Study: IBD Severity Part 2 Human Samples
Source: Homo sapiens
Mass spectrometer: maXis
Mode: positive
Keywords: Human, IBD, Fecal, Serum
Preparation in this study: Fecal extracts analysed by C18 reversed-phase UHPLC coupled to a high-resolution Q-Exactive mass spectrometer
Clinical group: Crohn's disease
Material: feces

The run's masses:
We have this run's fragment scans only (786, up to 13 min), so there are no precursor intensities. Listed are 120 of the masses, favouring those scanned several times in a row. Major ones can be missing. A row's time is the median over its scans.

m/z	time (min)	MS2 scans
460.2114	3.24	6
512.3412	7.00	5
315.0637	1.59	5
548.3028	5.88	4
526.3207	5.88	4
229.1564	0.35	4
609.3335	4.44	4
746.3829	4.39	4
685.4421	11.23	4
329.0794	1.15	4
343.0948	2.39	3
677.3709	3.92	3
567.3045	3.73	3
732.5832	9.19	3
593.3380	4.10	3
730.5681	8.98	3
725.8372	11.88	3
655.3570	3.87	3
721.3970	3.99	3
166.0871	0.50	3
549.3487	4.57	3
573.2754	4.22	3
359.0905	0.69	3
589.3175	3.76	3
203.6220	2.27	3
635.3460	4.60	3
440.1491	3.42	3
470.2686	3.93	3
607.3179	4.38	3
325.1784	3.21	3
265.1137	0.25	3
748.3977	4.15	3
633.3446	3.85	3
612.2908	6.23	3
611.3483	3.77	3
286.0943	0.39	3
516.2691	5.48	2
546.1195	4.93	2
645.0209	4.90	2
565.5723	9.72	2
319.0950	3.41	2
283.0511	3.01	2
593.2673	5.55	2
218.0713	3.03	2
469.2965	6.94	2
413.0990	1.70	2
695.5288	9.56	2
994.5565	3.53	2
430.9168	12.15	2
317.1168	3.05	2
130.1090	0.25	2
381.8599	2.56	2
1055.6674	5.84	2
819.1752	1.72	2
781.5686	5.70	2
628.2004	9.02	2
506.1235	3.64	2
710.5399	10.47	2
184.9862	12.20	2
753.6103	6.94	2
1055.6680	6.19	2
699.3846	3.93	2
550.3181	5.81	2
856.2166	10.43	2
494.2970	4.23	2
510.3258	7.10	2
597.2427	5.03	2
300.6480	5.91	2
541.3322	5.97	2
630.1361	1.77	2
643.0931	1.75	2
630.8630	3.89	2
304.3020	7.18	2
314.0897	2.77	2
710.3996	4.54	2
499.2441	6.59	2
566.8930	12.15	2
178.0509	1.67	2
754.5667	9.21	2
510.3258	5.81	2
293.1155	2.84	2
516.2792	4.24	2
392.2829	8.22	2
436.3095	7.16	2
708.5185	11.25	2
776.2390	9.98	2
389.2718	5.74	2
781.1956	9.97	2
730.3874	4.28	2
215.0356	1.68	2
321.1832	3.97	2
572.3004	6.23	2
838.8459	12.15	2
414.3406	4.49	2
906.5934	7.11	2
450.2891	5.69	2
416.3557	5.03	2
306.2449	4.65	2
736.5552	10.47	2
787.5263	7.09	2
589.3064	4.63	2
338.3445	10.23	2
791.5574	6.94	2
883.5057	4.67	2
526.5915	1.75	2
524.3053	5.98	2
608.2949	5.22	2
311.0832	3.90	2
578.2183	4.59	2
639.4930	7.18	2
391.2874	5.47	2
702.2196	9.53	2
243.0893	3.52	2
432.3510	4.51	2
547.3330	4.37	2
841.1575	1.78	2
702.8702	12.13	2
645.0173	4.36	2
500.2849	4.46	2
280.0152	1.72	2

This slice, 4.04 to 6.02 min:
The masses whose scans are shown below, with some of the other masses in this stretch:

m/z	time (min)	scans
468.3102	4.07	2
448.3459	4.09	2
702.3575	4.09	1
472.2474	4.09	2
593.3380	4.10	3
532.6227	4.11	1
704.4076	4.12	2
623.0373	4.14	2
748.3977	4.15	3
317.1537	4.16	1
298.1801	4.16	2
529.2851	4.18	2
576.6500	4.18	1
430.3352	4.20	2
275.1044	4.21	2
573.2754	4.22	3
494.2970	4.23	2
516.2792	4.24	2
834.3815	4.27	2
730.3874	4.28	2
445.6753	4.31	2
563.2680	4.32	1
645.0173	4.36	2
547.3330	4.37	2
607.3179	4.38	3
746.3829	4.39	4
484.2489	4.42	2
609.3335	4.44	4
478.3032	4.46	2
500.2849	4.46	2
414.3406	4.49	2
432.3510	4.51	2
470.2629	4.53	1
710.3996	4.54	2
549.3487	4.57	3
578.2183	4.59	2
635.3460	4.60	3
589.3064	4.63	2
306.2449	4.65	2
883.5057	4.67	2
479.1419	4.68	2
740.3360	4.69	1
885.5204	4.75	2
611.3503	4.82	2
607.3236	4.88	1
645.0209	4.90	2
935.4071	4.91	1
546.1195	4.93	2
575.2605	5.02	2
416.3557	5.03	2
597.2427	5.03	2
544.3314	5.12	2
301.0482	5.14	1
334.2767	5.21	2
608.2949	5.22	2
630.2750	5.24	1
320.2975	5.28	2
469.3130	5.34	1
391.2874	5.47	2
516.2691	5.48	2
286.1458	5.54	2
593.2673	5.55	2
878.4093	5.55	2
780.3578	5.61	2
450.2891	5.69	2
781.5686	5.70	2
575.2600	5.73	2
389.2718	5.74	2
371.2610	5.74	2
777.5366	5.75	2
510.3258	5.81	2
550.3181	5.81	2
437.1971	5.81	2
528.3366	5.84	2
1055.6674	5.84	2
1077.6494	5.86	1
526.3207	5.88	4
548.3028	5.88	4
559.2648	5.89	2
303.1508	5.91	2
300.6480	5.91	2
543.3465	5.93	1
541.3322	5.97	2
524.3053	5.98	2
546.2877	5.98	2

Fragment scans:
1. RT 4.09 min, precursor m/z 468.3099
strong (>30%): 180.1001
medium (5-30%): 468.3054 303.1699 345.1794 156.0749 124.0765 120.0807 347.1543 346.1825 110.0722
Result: Likely formula C24H41N3O6 ([M+H]+, ion C24H42N3O6+). A better scan would help confirm this.
Peaks:
- 120.0807: C8H10N+
- 156.0749: C6H10N3O2+
- 180.1001: C10H14NO2+
- 468.3054: C24H42N3O6+ precursor

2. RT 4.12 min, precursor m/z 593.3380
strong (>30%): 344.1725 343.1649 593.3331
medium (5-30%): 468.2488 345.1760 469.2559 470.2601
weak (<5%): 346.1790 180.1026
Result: Likely formula C33H44N4O6 ([M+H]+, ion C33H45N4O6+). Likely class: Tetrapyrroles and derivatives.
Peaks:
- 343.1649: C19H23N2O4+
- 344.1725: C22H22N3O+
- 469.2559: C28H37O6+ loss of C5H8N4
- 593.3331: C33H45N4O6+ precursor
Chance of each structure for C33H44N4O6 [M+H]+:
- 0.12 CCC1=C(C)C(=O)NC1CC1=NC(=Cc2[nH]c(CC3NC(=O)C(CC)C3C)c(C)c2CCC(=O)O)C(CCC(=O)O)=C1C (in silico)
- 0.04 CCC=C(C)C(Cc1[nH]c(C=C2N=C(CC3NC(=O)C(C)=C3CC)C(C)=C2CCC(=O)O)c(CCC(=O)O)c1C)NC=O
- 0.84 other

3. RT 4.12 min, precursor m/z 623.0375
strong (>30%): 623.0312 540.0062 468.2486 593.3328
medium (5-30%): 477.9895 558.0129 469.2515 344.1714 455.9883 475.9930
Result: Reads as inorganic or metal-containing ion. A better scan would help confirm this.

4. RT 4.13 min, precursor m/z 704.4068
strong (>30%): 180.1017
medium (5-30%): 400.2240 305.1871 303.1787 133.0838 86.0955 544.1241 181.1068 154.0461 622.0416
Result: Best ion formula, uncertain: C39H54N5O7+.
Peaks:
- 86.0955: C5H12N+
- 180.1017: C10H14NO2+
- 305.1871: C22H25O+
- 400.2240: C27H30NO2+

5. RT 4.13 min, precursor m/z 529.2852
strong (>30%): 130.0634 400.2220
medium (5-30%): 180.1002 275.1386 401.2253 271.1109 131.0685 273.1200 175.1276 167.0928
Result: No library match. No confident formula.

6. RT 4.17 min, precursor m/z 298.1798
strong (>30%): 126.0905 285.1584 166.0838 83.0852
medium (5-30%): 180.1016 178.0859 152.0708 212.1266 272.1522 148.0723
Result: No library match. No confident formula. By mass alone: 126.0905 C7H12NO+, 83.0852 C6H11+.

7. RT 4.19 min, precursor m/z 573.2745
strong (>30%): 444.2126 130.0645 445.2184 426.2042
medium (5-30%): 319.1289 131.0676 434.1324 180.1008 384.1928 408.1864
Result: Best ion formula, uncertain: C32H37N4O6+.
Peaks:
- 130.0645: C9H8N+
- 180.1008: C10H14NO2+
- 319.1289: C19H17N3O2+•
- 384.1928: C26H26NO2+ loss of C6H11N3O4
- 426.2042: C28H28NO3+ loss of C4H9N3O3
- 434.1324: C23H20N3O6+ loss of C9H17N

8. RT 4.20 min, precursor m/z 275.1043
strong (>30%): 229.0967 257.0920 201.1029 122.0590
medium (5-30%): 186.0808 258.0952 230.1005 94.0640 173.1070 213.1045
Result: Ion formula C14H15N2O4+; adduct and structure open. A better scan would help confirm this.

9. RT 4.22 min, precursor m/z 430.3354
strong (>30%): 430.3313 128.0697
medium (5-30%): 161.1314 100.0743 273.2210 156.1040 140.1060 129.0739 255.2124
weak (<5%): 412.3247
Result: Likely formula C27H43NO3 ([M+H]+, ion C27H44NO3+). Likely class: Steroids and steroid derivatives.
Peaks:
- 100.0743: C5H10NO+
- 128.0697: C6H10NO2+
- 140.1060: C8H14NO+
- 161.1314: C12H17+
- 273.2210: C19H29O+ loss of C8H15NO2
- 430.3313: C27H44NO3+ precursor

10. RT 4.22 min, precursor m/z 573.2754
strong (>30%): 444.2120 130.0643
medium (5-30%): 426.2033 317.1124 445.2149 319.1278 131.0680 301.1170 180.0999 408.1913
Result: Best ion formula, uncertain: C32H37N4O6+.
Peaks:
- 130.0643: C9H8N+
- 301.1170: C16H17N2O4+
- 317.1124: C16H17N2O5+
- 319.1278: C16H19N2O5+
- 426.2033: C28H28NO3+ loss of C4H9N3O3

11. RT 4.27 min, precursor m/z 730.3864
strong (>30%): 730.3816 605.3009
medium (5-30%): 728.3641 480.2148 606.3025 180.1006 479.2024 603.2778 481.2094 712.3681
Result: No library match. No confident formula. Precursor loses H2O to 712.3681.

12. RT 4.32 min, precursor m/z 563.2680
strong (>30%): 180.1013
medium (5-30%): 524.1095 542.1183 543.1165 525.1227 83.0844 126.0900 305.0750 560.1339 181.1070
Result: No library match. No confident formula. By mass alone: 83.0844 C6H11+.

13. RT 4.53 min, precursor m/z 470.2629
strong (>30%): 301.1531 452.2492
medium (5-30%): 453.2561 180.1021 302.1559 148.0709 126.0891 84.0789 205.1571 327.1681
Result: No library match. No confident formula.

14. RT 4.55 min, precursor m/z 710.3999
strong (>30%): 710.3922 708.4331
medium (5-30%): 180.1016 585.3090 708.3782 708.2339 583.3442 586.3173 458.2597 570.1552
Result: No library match. No confident formula.

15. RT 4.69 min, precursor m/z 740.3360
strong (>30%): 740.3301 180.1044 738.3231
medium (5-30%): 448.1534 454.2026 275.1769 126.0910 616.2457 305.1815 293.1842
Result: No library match. No confident formula. By mass alone: 126.0910 C7H12NO+.

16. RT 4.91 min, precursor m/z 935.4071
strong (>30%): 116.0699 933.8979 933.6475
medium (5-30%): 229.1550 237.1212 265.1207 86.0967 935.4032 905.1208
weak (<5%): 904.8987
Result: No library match. No confident formula. By mass alone: 116.0699 C5H10NO2+, 86.0967 C5H12N+.

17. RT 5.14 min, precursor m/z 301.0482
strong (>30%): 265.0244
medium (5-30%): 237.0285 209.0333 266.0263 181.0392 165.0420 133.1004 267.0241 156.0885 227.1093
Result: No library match. No confident formula. Precursor loses 2 H2O to 265.0244, CH2O2 + H2O to 237.0285. By mass alone: 133.1004 C10H13+.

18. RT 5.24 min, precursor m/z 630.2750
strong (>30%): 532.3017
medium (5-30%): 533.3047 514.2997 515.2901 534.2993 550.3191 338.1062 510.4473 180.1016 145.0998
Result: Likely formula C31H45NO9S ([M+Na]+, ion C31H45NNaO9S+). This ion alone may not settle the call.
Peaks:
- 145.0998: C11H13+
- 180.1016: C10H14NO2+
- 532.3017: C31H43NNaO5+ loss of H2O4S

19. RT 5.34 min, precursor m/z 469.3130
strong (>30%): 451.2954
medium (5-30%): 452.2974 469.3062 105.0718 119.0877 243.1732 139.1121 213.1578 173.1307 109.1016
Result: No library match. Formula candidates: C25H45N2O4S+, score 0.11. Precursor loses H2O to 451.2954. By mass alone: 173.1307 C13H17+.

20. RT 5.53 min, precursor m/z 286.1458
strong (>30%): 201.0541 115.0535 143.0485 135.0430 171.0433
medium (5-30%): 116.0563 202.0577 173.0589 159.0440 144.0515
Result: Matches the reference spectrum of Piperine. Formula C17H19NO3, ion [M+H]+, structure O=C(C=CC=Cc1ccc2c(c1)OCO2)N1CCCCC1.
Peaks:
- 115.0535: C9H7+ loss of C8H13NO3
- 135.0430: C8H7O2+ loss of C9H13NO
- 143.0485: C10H7O+ loss of C7H13NO2
- 159.0440: C10H7O2+ loss of C7H13NO
- 171.0433: C11H7O2+ loss of C6H13NO
- 173.0589: C11H9O2+ from *C=CC=Cc1ccc2c(c1)OCO2
- 201.0541: C12H9O3+ from *C(=O)C=CC=Cc1ccc2c(c1)OCO2

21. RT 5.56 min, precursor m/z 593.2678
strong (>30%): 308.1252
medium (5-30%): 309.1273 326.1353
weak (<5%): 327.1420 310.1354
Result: Appears at about the same time as scan 20, and together they fit one molecule, C17H19NO3, as [M+H]+ there and [2M+Na]+ here. That would make the ion C34H38N2NaO6+.

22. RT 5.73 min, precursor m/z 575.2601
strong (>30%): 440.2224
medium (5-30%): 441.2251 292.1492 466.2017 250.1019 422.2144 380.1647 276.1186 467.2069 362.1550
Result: Tentative: para-Hydroxyatorvastatin (C33H35FN2O6, [M+H]+), CC(C)c1c(C(=O)Nc2ccc(O)cc2)c(-c2ccccc2)c(-c2ccc(F)cc2)n1CCC(O)CC(O)CC(=O)O, or a close isomer. Could also be ortho-Hydroxyatorvastatin (CC(C)c1c(C(=O)Nc2ccccc2O)c(-c2ccccc2)c(-c2ccc(F)cc2)n1CCC(O)CC(O)CC(=O)O).
Peaks:
- 250.1019: C17H13FN+
- 292.1492: C20H19FN+
- 422.2144: C29H27FN2+•

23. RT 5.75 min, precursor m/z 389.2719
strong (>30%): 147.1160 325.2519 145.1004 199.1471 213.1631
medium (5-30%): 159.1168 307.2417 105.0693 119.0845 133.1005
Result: Ion formula C24H37O4+; adduct and structure open. Likely class: Steroids and steroid derivatives.
Peaks:
- 105.0693: C8H9+
- 119.0845: C9H11+
- 133.1005: C10H13+
- 145.1004: C11H13+
- 147.1160: C11H15+
- 159.1168: C12H15+
- 199.1471: C15H19+ loss of C9H18O4
- 213.1631: C16H21+ loss of C8H16O4
- 307.2417: C23H31+
- 325.2519: C23H33O+ loss of CH2O2 + H2O

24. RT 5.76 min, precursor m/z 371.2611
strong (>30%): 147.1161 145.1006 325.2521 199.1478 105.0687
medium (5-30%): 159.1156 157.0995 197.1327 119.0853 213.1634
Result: Ion formula C24H35O3+; adduct and structure open. Likely class: Steroids and steroid derivatives.
Peaks:
- 105.0687: C8H9+
- 119.0853: C9H11+
- 145.1006: C11H13+
- 147.1161: C11H15+
- 157.0995: C12H13+
- 159.1156: C12H15+
- 199.1478: C15H19+ loss of C9H16O3
- 213.1634: C16H21+ loss of C8H14O3
- 325.2521: C23H33O+ loss of CH2O2

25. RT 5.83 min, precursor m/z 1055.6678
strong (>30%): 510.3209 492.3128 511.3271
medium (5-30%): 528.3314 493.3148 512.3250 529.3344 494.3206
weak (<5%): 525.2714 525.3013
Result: Ion formula C62H91N2O12+; adduct and structure open.
Peaks:
- 492.3128: C24H46NO9+
Chance of each structure for C31H45NO6 [2M+H]+:
- 0.18 CC(CCC(=O)Nc1ccc(O)c(C(=O)O)c1)C1CCC2C3CCC4CC(O)CCC4(C)C3CC(O)C12C (in silico)
- 0.06 CC(CCC(=O)Nc1ccc(O)c(C(=O)O)c1)C1CCC2C3C(O)CC4CC(O)CCC4(C)C3CCC12C
- 0.76 other

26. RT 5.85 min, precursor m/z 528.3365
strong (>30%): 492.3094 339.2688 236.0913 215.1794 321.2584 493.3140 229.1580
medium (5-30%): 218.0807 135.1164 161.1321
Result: Ion formula C31H46NO6+; adduct and structure open. Likely class: Steroids and steroid derivatives.
Peaks:
- 135.1164: C10H15+
- 161.1321: C12H17+
- 218.0807: C12H12NO3+
- 229.1580: C16H21O+
- 236.0913: C12H14NO4+
- 492.3094: C31H42NO4+ loss of 2 H2O

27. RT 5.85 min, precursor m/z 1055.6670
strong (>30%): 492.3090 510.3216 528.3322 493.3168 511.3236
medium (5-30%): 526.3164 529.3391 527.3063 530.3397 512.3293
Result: Ion formula C62H91N2O12+; adduct and structure open.
Peaks:
- 492.3090: C31H42NO4+
- 493.3168: C34H41N2O+
- 510.3216: C34H42N2O2+•
Chance of each structure for C31H45NO6 [2M+H]+:
- 0.18 CC(CCC(=O)Nc1ccc(O)c(C(=O)O)c1)C1CCC2C3CCC4CC(O)CCC4(C)C3CC(O)C12C (in silico)
- 0.06 CC(CCC(=O)Nc1ccc(O)c(C(=O)O)c1)C1CCC2C3C(O)CC4CC(O)CCC4(C)C3CCC12C
- 0.76 other

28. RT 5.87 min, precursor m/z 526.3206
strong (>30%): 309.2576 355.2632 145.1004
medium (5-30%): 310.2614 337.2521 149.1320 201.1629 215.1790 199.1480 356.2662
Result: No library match. No confident formula. By mass alone: 149.1320 C11H17+, 145.1004 C11H13+.

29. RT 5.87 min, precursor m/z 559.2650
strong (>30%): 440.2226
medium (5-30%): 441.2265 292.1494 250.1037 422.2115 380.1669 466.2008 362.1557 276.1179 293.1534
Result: Likely formula C33H35FN2O5 ([M+H]+, ion C33H36FN2O5+). Likely class: Pyrroles.
Peaks:
- 276.1179: C19H15FN+
- 380.1669: C26H21FN2+•
- 422.2115: C26H29FNO3+ loss of C7H7NO2

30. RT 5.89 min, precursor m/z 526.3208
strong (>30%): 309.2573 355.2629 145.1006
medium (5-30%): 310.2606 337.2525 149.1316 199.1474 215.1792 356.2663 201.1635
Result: Precursor ion composition C28H48NO6S+; no structure assigned.
Peaks:
- 145.1006: C11H13+
- 149.1316: C11H17+
- 199.1474: C15H19+
- 201.1635: C15H21+
- 215.1792: C16H23+
- 309.2573: C23H33+
- 337.2525: C21H37OS+ loss of C7H11NO5
- 355.2629: C21H39O2S+ loss of C7H9NO4

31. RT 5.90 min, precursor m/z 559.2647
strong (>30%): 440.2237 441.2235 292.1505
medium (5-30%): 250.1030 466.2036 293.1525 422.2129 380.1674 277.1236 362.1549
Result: Likely formula C33H35FN2O5 ([M+H]+, ion C33H36FN2O5+). Likely class: Pyrroles.
Peaks:
- 277.1236: C19H16FN+•
- 380.1674: C26H21FN2+•
- 422.2129: C29H27FN2+•
- 466.2036: C30H27FN2O2+•

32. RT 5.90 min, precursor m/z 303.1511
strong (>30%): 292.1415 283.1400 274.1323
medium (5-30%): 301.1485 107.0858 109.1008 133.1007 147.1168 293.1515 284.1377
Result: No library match. No confident formula. Precursor loses HF to 283.1400. By mass alone: 147.1168 C11H15+, 133.1007 C10H13+, 109.1008 C8H13+.

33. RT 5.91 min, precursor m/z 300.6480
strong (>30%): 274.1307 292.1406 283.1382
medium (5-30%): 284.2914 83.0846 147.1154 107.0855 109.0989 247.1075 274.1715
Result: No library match. No confident formula. By mass alone: 83.0846 C6H11+.

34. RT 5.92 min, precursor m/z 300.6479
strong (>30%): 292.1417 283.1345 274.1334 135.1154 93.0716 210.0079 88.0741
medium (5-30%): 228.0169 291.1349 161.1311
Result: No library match. No confident formula.

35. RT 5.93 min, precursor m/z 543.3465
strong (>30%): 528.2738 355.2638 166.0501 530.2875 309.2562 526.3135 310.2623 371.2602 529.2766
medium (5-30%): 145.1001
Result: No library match. No confident formula. Precursor loses NH3 to 526.3135. By mass alone: 145.1001 C11H13+.

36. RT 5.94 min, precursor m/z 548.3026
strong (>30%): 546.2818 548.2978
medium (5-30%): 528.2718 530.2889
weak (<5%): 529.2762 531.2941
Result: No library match. Formula candidates: C33H42NO6+, score 0.52.

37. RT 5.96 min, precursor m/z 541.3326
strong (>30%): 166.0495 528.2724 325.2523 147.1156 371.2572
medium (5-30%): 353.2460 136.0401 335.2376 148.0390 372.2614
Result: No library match. No confident formula. By mass alone: 147.1156 C11H15+.

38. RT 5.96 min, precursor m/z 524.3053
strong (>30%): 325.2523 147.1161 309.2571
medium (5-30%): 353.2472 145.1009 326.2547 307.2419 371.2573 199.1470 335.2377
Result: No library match. No confident formula. By mass alone: 147.1161 C11H15+, 145.1009 C11H13+.

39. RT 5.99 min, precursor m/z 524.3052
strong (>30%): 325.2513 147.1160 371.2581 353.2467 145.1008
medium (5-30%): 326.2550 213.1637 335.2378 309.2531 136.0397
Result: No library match. No confident formula. By mass alone: 147.1160 C11H15+, 145.1008 C11H13+.

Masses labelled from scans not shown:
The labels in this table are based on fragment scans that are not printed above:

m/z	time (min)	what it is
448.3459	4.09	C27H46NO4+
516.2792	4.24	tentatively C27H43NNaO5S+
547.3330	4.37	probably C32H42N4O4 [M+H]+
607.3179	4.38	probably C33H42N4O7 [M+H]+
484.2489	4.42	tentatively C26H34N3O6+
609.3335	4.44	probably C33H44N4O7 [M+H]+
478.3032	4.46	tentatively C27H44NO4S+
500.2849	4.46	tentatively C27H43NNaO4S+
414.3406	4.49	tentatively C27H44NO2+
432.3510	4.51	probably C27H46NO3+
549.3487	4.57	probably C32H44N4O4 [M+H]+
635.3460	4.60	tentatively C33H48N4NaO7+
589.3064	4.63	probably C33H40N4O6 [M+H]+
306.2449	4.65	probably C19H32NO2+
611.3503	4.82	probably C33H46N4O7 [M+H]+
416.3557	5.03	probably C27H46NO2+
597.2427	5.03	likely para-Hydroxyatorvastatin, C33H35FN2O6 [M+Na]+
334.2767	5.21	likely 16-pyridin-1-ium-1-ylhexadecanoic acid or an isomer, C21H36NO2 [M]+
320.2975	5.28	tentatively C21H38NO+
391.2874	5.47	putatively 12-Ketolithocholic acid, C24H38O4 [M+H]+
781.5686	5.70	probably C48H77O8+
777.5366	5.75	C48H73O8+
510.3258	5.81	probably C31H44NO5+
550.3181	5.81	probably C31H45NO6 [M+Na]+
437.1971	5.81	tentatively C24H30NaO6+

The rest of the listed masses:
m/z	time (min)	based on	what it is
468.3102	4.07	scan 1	probably C24H41N3O6 [M+H]+
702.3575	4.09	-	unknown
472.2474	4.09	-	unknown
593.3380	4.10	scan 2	probably C33H44N4O6 [M+H]+
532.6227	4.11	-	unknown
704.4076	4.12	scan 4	tentatively C39H54N5O7+
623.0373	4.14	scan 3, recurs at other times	probably an inorganic or metal-containing ion (perhaps background, or a peak's tail)
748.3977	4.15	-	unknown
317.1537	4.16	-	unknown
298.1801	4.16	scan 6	unknown
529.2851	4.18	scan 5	unknown
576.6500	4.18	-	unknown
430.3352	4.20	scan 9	probably C27H43NO3 [M+H]+
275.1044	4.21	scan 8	probably C14H15N2O4+
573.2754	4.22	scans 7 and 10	tentatively C32H37N4O6+
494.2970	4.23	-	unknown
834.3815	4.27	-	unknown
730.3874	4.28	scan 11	unknown
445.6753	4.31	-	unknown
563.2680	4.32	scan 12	unknown
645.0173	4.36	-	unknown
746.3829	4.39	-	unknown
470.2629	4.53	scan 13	unknown
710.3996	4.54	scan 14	unknown
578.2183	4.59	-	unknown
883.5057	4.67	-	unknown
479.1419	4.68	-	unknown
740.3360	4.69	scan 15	unknown
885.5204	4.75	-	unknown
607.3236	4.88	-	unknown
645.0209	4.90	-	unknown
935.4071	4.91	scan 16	unknown
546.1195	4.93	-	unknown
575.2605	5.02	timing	probably [M+H]+ of the molecule that gives 597.2427 (likely para-Hydroxyatorvastatin)
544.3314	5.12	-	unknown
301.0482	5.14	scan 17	unknown
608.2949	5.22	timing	probably [M+H]+ of the molecule that gives 630.2750 (C31H45NO9S)
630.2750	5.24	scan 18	probably C31H45NO9S [M+Na]+
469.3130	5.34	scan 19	unknown
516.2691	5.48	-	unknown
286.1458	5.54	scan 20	putatively Piperine, C17H19NO3 [M+H]+
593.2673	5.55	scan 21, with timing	probably [2M+Na]+ of the molecule that gives 286.1458 (putatively Piperine)
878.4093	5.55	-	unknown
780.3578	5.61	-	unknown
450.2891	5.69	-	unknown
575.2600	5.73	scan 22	tentatively para-Hydroxyatorvastatin or an isomer, C33H35FN2O6 [M+H]+
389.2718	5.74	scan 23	C24H37O4+
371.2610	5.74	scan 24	C24H35O3+
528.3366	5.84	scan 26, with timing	probably [M+H]+ of the molecule that gives 550.3181 (C31H45NO6)
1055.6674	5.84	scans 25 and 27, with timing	probably [2M+H]+ of the molecule that gives 550.3181 (C31H45NO6)
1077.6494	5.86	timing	probably [2M+Na]+ of the molecule that gives 550.3181 (C31H45NO6)
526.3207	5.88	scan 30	C28H48NO6S+
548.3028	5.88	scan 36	unknown
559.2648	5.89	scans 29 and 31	probably C33H35FN2O5 [M+H]+
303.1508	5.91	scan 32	unknown
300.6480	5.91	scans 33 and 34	unknown
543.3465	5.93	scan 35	unknown
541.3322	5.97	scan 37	unknown
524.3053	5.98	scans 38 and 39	unknown
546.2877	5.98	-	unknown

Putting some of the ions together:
- At 5.03 min, 2 masses probably come from one molecule, likely para-Hydroxyatorvastatin (C33H35FN2O6): 597.2427 [M+Na]+ and 575.2605 [M+H]+.
- At 5.24 min, 2 masses probably come from one molecule, C31H45NO9S: 630.2750 [M+Na]+ and 608.2949 [M+H]+.
- At 5.54 min, 2 masses probably come from one molecule, putatively Piperine (C17H19NO3): 286.1458 [M+H]+ and 593.2673 [2M+Na]+.
- At 5.81 min, 4 masses probably come from one molecule, C31H45NO6: 550.3181 [M+Na]+, 528.3366 [M+H]+, 1055.6674 [2M+H]+ and 1077.6494 [2M+Na]+.